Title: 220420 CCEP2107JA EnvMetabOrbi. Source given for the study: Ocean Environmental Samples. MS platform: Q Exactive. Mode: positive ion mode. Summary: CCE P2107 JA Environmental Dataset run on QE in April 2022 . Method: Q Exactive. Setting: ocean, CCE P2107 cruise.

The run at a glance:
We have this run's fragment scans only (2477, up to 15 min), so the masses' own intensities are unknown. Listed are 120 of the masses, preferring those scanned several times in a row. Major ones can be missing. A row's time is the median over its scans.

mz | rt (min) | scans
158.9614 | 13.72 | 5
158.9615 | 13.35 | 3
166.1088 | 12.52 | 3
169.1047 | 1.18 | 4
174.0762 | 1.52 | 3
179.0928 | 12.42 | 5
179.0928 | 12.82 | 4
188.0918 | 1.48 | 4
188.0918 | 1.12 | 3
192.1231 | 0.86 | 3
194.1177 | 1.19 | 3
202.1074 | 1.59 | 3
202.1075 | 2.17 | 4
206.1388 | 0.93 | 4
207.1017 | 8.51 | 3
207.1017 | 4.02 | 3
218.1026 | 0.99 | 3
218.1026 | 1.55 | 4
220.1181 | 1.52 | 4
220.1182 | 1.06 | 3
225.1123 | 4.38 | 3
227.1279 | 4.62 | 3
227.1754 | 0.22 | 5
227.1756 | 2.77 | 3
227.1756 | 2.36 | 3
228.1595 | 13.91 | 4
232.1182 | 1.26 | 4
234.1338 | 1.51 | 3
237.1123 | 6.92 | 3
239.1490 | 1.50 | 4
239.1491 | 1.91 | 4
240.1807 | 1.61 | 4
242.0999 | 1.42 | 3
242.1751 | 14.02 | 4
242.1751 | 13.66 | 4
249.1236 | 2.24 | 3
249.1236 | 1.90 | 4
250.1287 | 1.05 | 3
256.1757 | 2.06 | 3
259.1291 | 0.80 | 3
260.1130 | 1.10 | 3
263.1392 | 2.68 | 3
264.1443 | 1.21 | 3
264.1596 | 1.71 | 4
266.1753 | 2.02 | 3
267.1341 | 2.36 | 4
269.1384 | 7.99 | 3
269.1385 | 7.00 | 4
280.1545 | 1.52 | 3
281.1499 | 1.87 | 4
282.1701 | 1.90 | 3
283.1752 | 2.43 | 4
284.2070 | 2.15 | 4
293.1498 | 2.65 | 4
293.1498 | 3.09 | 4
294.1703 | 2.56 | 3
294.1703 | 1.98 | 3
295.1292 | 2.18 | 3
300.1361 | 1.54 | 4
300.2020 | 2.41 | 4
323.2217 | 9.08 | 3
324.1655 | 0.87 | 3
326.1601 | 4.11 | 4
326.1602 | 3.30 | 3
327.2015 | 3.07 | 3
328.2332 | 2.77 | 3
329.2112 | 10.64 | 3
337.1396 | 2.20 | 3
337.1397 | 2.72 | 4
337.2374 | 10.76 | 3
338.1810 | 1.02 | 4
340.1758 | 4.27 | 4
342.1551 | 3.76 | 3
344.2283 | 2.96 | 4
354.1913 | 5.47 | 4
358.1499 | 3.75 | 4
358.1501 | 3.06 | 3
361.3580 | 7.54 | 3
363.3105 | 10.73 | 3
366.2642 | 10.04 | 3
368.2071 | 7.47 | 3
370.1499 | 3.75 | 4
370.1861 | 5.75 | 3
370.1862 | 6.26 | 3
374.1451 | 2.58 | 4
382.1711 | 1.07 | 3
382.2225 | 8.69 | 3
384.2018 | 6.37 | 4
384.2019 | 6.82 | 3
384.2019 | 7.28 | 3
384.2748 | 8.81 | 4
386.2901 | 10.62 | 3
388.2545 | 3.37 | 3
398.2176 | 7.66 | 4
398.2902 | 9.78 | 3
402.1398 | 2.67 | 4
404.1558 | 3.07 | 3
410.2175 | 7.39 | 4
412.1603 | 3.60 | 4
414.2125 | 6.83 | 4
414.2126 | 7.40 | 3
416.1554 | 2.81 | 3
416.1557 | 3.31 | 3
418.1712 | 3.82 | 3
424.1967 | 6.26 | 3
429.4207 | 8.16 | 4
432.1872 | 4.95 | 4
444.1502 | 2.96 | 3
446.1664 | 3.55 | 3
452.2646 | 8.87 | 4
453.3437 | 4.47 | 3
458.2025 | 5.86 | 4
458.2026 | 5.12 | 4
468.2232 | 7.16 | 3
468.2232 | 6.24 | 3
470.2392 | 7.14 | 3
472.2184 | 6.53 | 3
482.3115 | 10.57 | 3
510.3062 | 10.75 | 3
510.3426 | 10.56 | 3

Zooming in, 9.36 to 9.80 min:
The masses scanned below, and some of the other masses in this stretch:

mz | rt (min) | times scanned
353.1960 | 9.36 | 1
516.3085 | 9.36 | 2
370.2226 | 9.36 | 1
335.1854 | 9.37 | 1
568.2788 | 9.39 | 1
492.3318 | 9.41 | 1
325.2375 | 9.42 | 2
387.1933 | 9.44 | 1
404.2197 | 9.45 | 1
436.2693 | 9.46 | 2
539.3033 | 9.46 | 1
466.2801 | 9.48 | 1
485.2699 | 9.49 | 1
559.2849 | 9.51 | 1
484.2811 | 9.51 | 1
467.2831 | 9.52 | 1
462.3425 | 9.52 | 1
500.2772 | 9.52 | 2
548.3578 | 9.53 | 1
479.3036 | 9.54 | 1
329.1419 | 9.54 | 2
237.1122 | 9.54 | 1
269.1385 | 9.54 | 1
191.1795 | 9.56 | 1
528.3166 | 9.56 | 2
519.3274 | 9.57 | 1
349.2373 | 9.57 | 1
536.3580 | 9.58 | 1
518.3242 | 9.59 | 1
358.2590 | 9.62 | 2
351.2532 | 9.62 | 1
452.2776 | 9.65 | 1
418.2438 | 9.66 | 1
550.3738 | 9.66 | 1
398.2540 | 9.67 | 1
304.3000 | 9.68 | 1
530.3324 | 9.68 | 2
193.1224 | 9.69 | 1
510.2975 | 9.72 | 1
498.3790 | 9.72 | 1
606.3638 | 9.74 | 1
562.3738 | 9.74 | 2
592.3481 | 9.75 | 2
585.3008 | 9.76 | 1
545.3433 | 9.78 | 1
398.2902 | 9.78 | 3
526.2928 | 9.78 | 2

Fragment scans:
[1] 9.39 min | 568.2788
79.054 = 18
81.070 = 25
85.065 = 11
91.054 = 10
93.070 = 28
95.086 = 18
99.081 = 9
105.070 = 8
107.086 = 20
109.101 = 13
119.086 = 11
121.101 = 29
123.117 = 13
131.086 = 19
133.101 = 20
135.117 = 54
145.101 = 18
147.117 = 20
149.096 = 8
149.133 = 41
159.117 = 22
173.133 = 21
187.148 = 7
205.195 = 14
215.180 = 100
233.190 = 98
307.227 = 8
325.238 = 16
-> A weak lead: SQMG 16:3, C25H42O11S, [M+NH4]+.
Peak formulas, by exact mass:
- 325.238 C19H33O4+
- 307.227 C19H31O3+
- 233.190 C16H25O+
- 215.180 C16H23+
- 205.195 C15H25+
- 187.148 C14H19+
- 173.133 C13H17+
- 159.117 C12H15+
- 149.133 C11H17+
- 149.096 C10H13O+
- 147.117 C11H15+
- 145.101 C11H13+
- 135.117 C10H15+
- 123.117 C9H15+
- 121.101 C9H13+
- 119.086 C9H11+
- 109.101 C8H13+
- 107.086 C8H11+
- 105.070 C8H9+
- 99.081 C6H11O+
- 95.086 C7H11+
- 93.070 C7H9+
- 91.054 C7H7+
- 85.065 C5H9O+
- 81.070 C6H9+
- 79.054 C6H7+

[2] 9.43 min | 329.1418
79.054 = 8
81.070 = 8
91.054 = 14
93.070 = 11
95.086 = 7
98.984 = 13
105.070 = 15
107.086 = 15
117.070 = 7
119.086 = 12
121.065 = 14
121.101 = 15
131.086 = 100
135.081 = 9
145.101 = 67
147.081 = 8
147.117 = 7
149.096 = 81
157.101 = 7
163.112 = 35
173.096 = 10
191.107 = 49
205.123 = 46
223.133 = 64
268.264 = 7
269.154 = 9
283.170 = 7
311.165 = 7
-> Formula candidates: C16H25O5S+ 0.61; C19H22ClN2O+ 0.38. Top candidate: [M+H]+ of C16H24O5S. If C16H25O5S+: peaks explained: 223.133 C13H19O3+, 205.123 C13H17O2+, 191.107 C12H15O2+, 173.096 C12H13O+, 163.112 C11H15O+, 157.101 C12H13+, 149.096 C10H13O+, 147.117 C11H15+, 147.081 C10H11O+, 145.101 C11H13+, 135.081 C9H11O+, 121.101 C9H13+, 121.065 C8H9O+, 119.086 C9H11+, 117.070 C9H9+, 107.086 C8H11+, 105.070 C8H9+, 95.086 C7H11+, 93.070 C7H9+, 91.054 C7H7+, 81.070 C6H9+, 79.054 C6H7+. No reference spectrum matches.

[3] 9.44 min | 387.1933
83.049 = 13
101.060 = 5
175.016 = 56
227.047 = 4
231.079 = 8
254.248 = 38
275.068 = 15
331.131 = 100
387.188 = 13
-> C21H27N2O5+; most likely C21H26N2O5 as [M+H]+. No structure assigned.

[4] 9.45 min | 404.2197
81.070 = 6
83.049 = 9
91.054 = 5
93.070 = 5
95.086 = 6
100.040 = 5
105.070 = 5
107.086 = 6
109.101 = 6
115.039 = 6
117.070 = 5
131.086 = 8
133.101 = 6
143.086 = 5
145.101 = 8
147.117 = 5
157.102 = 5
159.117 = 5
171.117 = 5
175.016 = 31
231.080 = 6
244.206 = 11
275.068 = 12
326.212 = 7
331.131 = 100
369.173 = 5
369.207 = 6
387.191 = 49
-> Comes out with scan 3, and together they fit one molecule, C21H26N2O5, as [M+H]+ there and [M+NH4]+ here. Without that clue: Reads as metal adduct ion.

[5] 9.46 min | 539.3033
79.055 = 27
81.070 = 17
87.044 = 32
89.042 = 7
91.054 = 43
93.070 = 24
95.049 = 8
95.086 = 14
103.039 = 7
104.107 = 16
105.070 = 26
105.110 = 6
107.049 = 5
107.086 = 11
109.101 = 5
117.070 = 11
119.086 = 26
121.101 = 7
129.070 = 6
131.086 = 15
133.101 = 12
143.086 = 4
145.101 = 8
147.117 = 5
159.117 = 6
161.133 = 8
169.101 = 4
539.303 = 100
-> Small ions: 169.101 C13H13+, 161.133 C12H17+, 159.117 C12H15+, 147.117 C11H15+, 145.101 C11H13+, 143.086 C11H11+, 129.070 C10H9+, 121.101 C9H13+, 119.086 C9H11+, 117.070 C9H9+, 109.101 C8H13+, 107.086 C8H11+, 107.049 C7H7O+, 105.070 C8H9+, 104.107 C5H14NO+, 103.039 C4H7O3+, 95.086 C7H11+, 95.049 C6H7O+, 93.070 C7H9+, 91.054 C7H7+, 87.044 C4H7O2+, 81.070 C6H9+, 79.055 C6H7+. No confident formula. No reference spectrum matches.

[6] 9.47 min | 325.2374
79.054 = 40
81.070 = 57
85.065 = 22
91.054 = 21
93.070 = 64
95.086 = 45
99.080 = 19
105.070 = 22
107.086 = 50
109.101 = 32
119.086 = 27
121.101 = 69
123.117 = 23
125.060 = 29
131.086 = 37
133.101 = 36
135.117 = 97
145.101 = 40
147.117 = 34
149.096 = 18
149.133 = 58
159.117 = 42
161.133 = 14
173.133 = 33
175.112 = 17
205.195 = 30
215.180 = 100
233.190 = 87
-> Probably MG 16:3, C19H32O4, as [M+H]+.
Peak formulas, by exact mass:
- 233.190 C16H25O+ (loss of C3H8O3)
- 215.180 C16H23+
- 205.195 C15H25+ (loss of C4H8O4)
- 175.112 C12H15O+
- 173.133 C13H17+
- 161.133 C12H17+ (loss of C7H16O4)
- 159.117 C12H15+
- 149.133 C11H17+ (loss of C8H16O4)
- 149.096 C10H13O+ (loss of C9H20O3)
- 147.117 C11H15+ (loss of C8H18O4)
- 145.101 C11H13+
- 135.117 C10H15+ (loss of C9H18O4)
- 125.060 C7H9O2+
- 123.117 C9H15+
- 121.101 C9H13+
- 119.086 C9H11+
- 109.101 C8H13+
- 107.086 C8H11+
- 105.070 C8H9+
- 99.080 C6H11O+
- 95.086 C7H11+
- 93.070 C7H9+
- 91.054 C7H7+
- 85.065 C5H9O+
- 81.070 C6H9+
- 79.054 C6H7+

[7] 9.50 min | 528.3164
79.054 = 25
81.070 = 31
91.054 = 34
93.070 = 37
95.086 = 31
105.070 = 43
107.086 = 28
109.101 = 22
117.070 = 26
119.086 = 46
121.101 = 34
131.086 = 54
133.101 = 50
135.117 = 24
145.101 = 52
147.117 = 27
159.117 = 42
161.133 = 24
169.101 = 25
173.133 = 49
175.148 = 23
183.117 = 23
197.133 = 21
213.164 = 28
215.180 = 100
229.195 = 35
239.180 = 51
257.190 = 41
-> Ion formula probably C27H46NO9+.
Peak formulas, by exact mass:
- 257.190 C18H25O+
- 239.180 C18H23+
- 229.195 C17H25+
- 215.180 C16H23+
- 213.164 C16H21+
- 197.133 C15H17+
- 183.117 C14H15+
- 175.148 C13H19+
- 173.133 C13H17+
- 169.101 C13H13+
- 161.133 C12H17+
- 159.117 C12H15+
- 147.117 C11H15+
- 145.101 C11H13+
- 135.117 C10H15+
- 121.101 C9H13+
- 119.086 C9H11+
- 117.070 C9H9+
- 109.101 C8H13+
- 107.086 C8H11+
- 105.070 C8H9+
- 95.086 C7H11+
- 93.070 C7H9+
- 91.054 C7H7+
- 81.070 C6H9+
- 79.054 C6H7+

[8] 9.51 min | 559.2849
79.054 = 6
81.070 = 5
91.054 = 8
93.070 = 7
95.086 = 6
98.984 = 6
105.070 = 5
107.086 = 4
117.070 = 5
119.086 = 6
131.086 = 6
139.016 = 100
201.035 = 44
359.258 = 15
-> Ion formula probably C28H48O7PS+.
Peak formulas, by exact mass:
- 359.258 C23H35O3+
- 139.016 C3H8O4P+
- 119.086 C9H11+
- 117.070 C9H9+
- 107.086 C8H11+
- 105.070 C8H9+
- 98.984 H4O4P+
- 95.086 C7H11+
- 93.070 C7H9+
- 91.054 C7H7+
- 81.070 C6H9+
- 79.054 C6H7+

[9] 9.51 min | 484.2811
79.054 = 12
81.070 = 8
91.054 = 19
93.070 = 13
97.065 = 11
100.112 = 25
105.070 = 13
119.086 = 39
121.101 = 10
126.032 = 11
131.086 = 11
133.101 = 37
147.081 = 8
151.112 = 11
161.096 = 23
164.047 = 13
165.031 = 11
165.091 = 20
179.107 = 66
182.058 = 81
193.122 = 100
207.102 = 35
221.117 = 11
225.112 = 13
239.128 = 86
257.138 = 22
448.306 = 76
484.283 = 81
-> Ion formula probably C27H38N3O5+. This spectrum alone may not be enough to confirm it.
Candidates for C27H37N3O5 [M+H]+, with the chance of each:
- 0.34 CC(=O)NCCCCN(CCCNC(=O)CCc1ccc(O)cc1)C(=O)CCc1ccc(O)cc1
- 0.66 none of these
Peak formulas, by exact mass:
- 484.283 C27H38N3O5+ precursor
- 257.138 C13H21O5+
- 239.128 C13H19O4+
- 225.112 C12H17O4+
- 221.117 C13H17O3+
- 207.102 C12H15O3+
- 193.122 C12H17O2+
- 182.058 C9H10O4+•
- 179.107 C11H15O2+
- 165.091 C10H13O2+
- 164.047 C9H8O3+•
- 161.096 C11H13O+
- 151.112 C10H15O+
- 147.081 C10H11O+
- 126.032 C6H6O3+•
- 121.101 C9H13+
- 119.086 C9H11+
- 105.070 C8H9+
- 100.112 C6H14N+
- 97.065 C6H9O+
- 93.070 C7H9+
- 91.054 C7H7+
- 81.070 C6H9+
- 79.054 C6H7+

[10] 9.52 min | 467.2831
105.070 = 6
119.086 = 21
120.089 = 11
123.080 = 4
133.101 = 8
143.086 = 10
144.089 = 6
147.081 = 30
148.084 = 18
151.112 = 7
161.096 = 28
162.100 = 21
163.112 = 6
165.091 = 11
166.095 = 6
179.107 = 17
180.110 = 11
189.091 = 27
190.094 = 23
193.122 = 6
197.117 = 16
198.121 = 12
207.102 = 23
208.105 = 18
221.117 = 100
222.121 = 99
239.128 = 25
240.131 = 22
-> C25H40NO7+; most likely C25H36O7 as [M+NH4]+. No structure assigned. What was isolated is the M+1 isotope of that ion.

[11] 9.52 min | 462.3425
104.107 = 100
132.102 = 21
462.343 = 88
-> Tentatively LDGCC 14:0, CCCCCCCCCCCCCC(=O)OCC(O)COC(OCC[N+](C)(C)C)C(=O)[O-] or a related isomer (C24H47NO7, [M+H]+).
Peak formulas, by exact mass:
- 462.343 C24H48NO7+ precursor
- 132.102 C6H14NO2+
- 104.107 C5H14NO+

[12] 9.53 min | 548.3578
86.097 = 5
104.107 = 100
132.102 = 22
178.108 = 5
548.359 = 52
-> Formula candidates: C31H50NO7+ 0.76. If C31H50NO7+: peaks explained: 178.108 C7H16NO4+, 132.102 C6H14NO2+, 104.107 C5H14NO+, 86.097 C5H12N+. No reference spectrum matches.

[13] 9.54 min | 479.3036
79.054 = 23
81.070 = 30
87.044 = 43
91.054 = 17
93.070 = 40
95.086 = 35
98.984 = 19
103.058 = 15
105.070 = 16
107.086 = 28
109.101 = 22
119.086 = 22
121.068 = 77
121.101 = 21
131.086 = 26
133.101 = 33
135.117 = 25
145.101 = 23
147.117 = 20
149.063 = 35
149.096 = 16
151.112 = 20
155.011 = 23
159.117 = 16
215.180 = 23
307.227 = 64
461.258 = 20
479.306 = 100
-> Small ions: 159.117 C12H15+, 151.112 C10H15O+, 149.096 C10H13O+, 147.117 C11H15+, 145.101 C11H13+, 135.117 C10H15+, 121.101 C9H13+, 119.086 C9H11+, 109.101 C8H13+, 107.086 C8H11+, 105.070 C8H9+, 95.086 C7H11+, 93.070 C7H9+, 91.054 C7H7+, 87.044 C4H7O2+, 81.070 C6H9+, 79.054 C6H7+. No confident formula. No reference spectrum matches.

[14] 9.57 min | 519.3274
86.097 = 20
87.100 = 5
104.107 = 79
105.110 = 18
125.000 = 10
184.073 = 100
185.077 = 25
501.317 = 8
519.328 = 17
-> Probably LPC 18:3, C26H48NO7P, as [M+H]+. What was isolated is the M+1 isotope of that ion.

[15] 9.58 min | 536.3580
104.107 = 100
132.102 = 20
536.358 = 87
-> Likely LDGCC 20:5, CCC=CCC=CCC=CCC=CCC=CCCCC(=O)OCC(O)COC(OCC[N+](C)(C)C)C(=O)[O-] or a close isomer (C30H49NO7, [M+H]+). This scan alone may not settle the call.
Peak formulas, by exact mass:
- 536.358 C30H50NO7+ precursor
- 132.102 C6H14NO2+
- 104.107 C5H14NO+

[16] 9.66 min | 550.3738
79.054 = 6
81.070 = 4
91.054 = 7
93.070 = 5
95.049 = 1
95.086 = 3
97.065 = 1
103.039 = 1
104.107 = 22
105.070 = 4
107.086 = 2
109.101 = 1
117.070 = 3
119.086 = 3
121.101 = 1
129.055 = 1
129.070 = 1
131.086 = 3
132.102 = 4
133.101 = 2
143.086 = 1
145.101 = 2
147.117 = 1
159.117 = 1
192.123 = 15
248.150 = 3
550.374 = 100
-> Ion formula probably C31H52NO7+.
Peak formulas, by exact mass:
- 550.374 C31H52NO7+ precursor
- 248.150 C11H22NO5+
- 192.123 C8H18NO4+
- 159.117 C12H15+
- 147.117 C11H15+
- 145.101 C11H13+
- 143.086 C11H11+
- 132.102 C6H14NO2+
- 129.070 C10H9+
- 129.055 C6H9O3+
- 121.101 C9H13+
- 119.086 C9H11+
- 117.070 C9H9+
- 109.101 C8H13+
- 107.086 C8H11+
- 105.070 C8H9+
- 104.107 C5H14NO+
- 103.039 C4H7O3+
- 97.065 C6H9O+
- 95.086 C7H11+
- 95.049 C6H7O+
- 93.070 C7H9+
- 91.054 C7H7+
- 81.070 C6H9+
- 79.054 C6H7+

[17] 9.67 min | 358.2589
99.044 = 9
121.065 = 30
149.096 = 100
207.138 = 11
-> Ion formula probably C19H36NO5+. This scan alone may not settle the call.
Peak formulas, by exact mass:
- 149.096 C10H13O+
- 121.065 C8H9O+
- 99.044 C5H7O2+

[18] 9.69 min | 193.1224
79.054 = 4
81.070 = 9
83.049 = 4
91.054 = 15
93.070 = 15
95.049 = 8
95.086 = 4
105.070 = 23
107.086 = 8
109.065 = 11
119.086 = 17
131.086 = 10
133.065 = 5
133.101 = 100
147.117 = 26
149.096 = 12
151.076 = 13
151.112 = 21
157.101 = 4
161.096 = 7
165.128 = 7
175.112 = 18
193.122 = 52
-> Likely Jasmonic acid, CCC=CCC1C(=O)CCC1CC(=O)O or a close isomer (C12H18O3, [M+H-H2O]+).
Candidates for C12H18O3 [M+H-H2O]+, with the chance of each:
- 0.37 Jasmonic acid, CCC=CCC1C(=O)CCC1CC(=O)O
- 0.63 none of these
Peak formulas, by exact mass:
- 193.122 C12H17O2+ precursor
- 175.112 C12H15O+ (loss of H2O)
- 165.128 C11H17O+ (loss of CO)
- 161.096 C11H13O+ (loss of CH4O)
- 157.101 C12H13+ (loss of 2 H2O)
- 151.112 C10H15O+ (loss of C2H2O)
- 151.076 C9H11O2+ (loss of C3H6)
- 149.096 C10H13O+ (loss of C2H4O)
- 147.117 C11H15+ (loss of CH2O2)
- 133.065 C9H9O+ (loss of C3H8O)
- 119.086 C9H11+ (loss of C3H6O2)
- 109.065 C7H9O+ (loss of C5H8O)
- 107.086 C8H11+ (loss of C4H6O2)
- 105.070 C8H9+ (loss of C4H8O2)
- 95.086 C7H11+ (loss of C5H6O2)
- 95.049 C6H7O+ (loss of C6H10O)
- 93.070 C7H9+ (loss of C5H8O2)
- 91.054 C7H7+ (loss of C5H10O2)
- 83.049 C5H7O+ (loss of C7H10O)
- 81.070 C6H9+ (loss of C6H8O2)
- 79.054 C6H7+ (loss of C6H10O2)

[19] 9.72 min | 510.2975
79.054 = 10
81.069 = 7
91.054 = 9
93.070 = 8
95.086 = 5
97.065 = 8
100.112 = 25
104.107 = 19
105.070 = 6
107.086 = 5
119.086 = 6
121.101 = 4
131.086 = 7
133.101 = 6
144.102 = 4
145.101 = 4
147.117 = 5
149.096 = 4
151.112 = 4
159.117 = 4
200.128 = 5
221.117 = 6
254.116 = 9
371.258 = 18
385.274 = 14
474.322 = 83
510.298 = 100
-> Mass differences fit HCl to 474.322. Small ions: 147.117 C11H15+, 145.101 C11H13+, 119.086 C9H11+, 107.086 C8H11+, 105.070 C8H9+, 104.107 C5H14NO+, 100.112 C6H14N+, 97.065 C6H9O+, 95.086 C7H11+, 93.070 C7H9+, 91.054 C7H7+. No confident formula. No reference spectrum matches.

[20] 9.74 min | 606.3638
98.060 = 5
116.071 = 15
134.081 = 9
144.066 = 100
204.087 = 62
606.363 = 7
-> Small ions: 144.066 C6H10NO3+, 134.081 C5H12NO3+, 116.071 C5H10NO2+. Formula candidates: C33H52NO9+ 0.86. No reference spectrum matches.

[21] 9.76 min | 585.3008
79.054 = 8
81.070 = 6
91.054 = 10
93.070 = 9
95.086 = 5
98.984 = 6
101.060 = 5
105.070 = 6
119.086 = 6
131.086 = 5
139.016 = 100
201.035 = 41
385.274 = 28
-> Small ions: 119.086 C9H11+, 105.070 C8H9+, 93.070 C7H9+, 91.054 C7H7+, 81.070 C6H9+, 79.054 C6H7+. No confident formula. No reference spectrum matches.

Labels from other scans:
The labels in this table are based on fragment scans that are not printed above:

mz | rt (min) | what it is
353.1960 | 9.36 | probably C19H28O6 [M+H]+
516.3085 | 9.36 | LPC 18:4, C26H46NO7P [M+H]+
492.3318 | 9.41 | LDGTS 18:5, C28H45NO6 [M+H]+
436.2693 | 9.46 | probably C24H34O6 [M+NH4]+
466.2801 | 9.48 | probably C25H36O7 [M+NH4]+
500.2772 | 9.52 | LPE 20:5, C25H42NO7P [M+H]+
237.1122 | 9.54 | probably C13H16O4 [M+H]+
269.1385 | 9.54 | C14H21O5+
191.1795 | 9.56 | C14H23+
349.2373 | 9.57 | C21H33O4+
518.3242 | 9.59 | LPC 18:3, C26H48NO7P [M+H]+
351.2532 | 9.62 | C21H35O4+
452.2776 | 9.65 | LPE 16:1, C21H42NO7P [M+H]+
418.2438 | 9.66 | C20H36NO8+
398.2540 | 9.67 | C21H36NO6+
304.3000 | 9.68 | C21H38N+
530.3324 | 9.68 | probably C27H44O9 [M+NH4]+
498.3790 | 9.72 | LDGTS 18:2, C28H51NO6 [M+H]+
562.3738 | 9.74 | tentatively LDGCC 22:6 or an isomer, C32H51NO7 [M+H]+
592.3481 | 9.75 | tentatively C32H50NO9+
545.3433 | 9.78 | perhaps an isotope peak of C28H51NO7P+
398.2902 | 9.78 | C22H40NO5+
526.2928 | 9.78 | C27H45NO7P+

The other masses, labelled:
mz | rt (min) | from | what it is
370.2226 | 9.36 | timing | probably [M+NH4]+ of the molecule that gives 353.1960 (C19H28O6)
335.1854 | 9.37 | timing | probably [M+H-H2O]+ of the molecule that gives 353.1960 (C19H28O6)
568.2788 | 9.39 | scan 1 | tentatively SQMG 16:3, C25H42O11S [M+NH4]+
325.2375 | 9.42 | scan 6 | likely MG 16:3, C19H32O4 [M+H]+
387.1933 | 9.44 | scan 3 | probably C21H26N2O5 [M+H]+
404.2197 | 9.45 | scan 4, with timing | probably [M+NH4]+ of the molecule that gives 387.1933 (C21H26N2O5)
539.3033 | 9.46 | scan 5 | unknown
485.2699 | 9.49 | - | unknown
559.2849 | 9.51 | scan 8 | tentatively C28H48O7PS+
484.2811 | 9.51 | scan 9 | tentatively C27H38N3O5+
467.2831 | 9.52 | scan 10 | perhaps an isotope peak of C25H40NO7+
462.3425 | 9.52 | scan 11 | tentatively LDGCC 14:0 or an isomer, C24H47NO7 [M+H]+
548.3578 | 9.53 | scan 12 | unknown
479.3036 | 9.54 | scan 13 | unknown
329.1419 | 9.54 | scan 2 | unknown
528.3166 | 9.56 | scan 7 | tentatively C27H46NO9+
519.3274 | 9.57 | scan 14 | perhaps an isotope peak of C26H49NO7P+
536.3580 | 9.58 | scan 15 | likely LDGCC 20:5 or an isomer, C30H49NO7 [M+H]+
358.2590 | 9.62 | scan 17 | tentatively C19H36NO5+
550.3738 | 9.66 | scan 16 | tentatively C31H52NO7+
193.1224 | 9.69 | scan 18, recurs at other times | likely Jasmonic acid or an isomer, C12H18O3 [M+H-H2O]+ (perhaps background, or a peak's tail)
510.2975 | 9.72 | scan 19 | unknown
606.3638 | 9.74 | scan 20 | unknown
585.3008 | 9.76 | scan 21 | unknown

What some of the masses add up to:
- At 9.36 min, 3 masses probably come from one molecule, C19H28O6: 353.1960 [M+H]+, 370.2226 [M+NH4]+ and 335.1854 [M+H-H2O]+.
- At 9.44 min, 2 masses probably come from one molecule, C21H26N2O5: 387.1933 [M+H]+ and 404.2197 [M+NH4]+.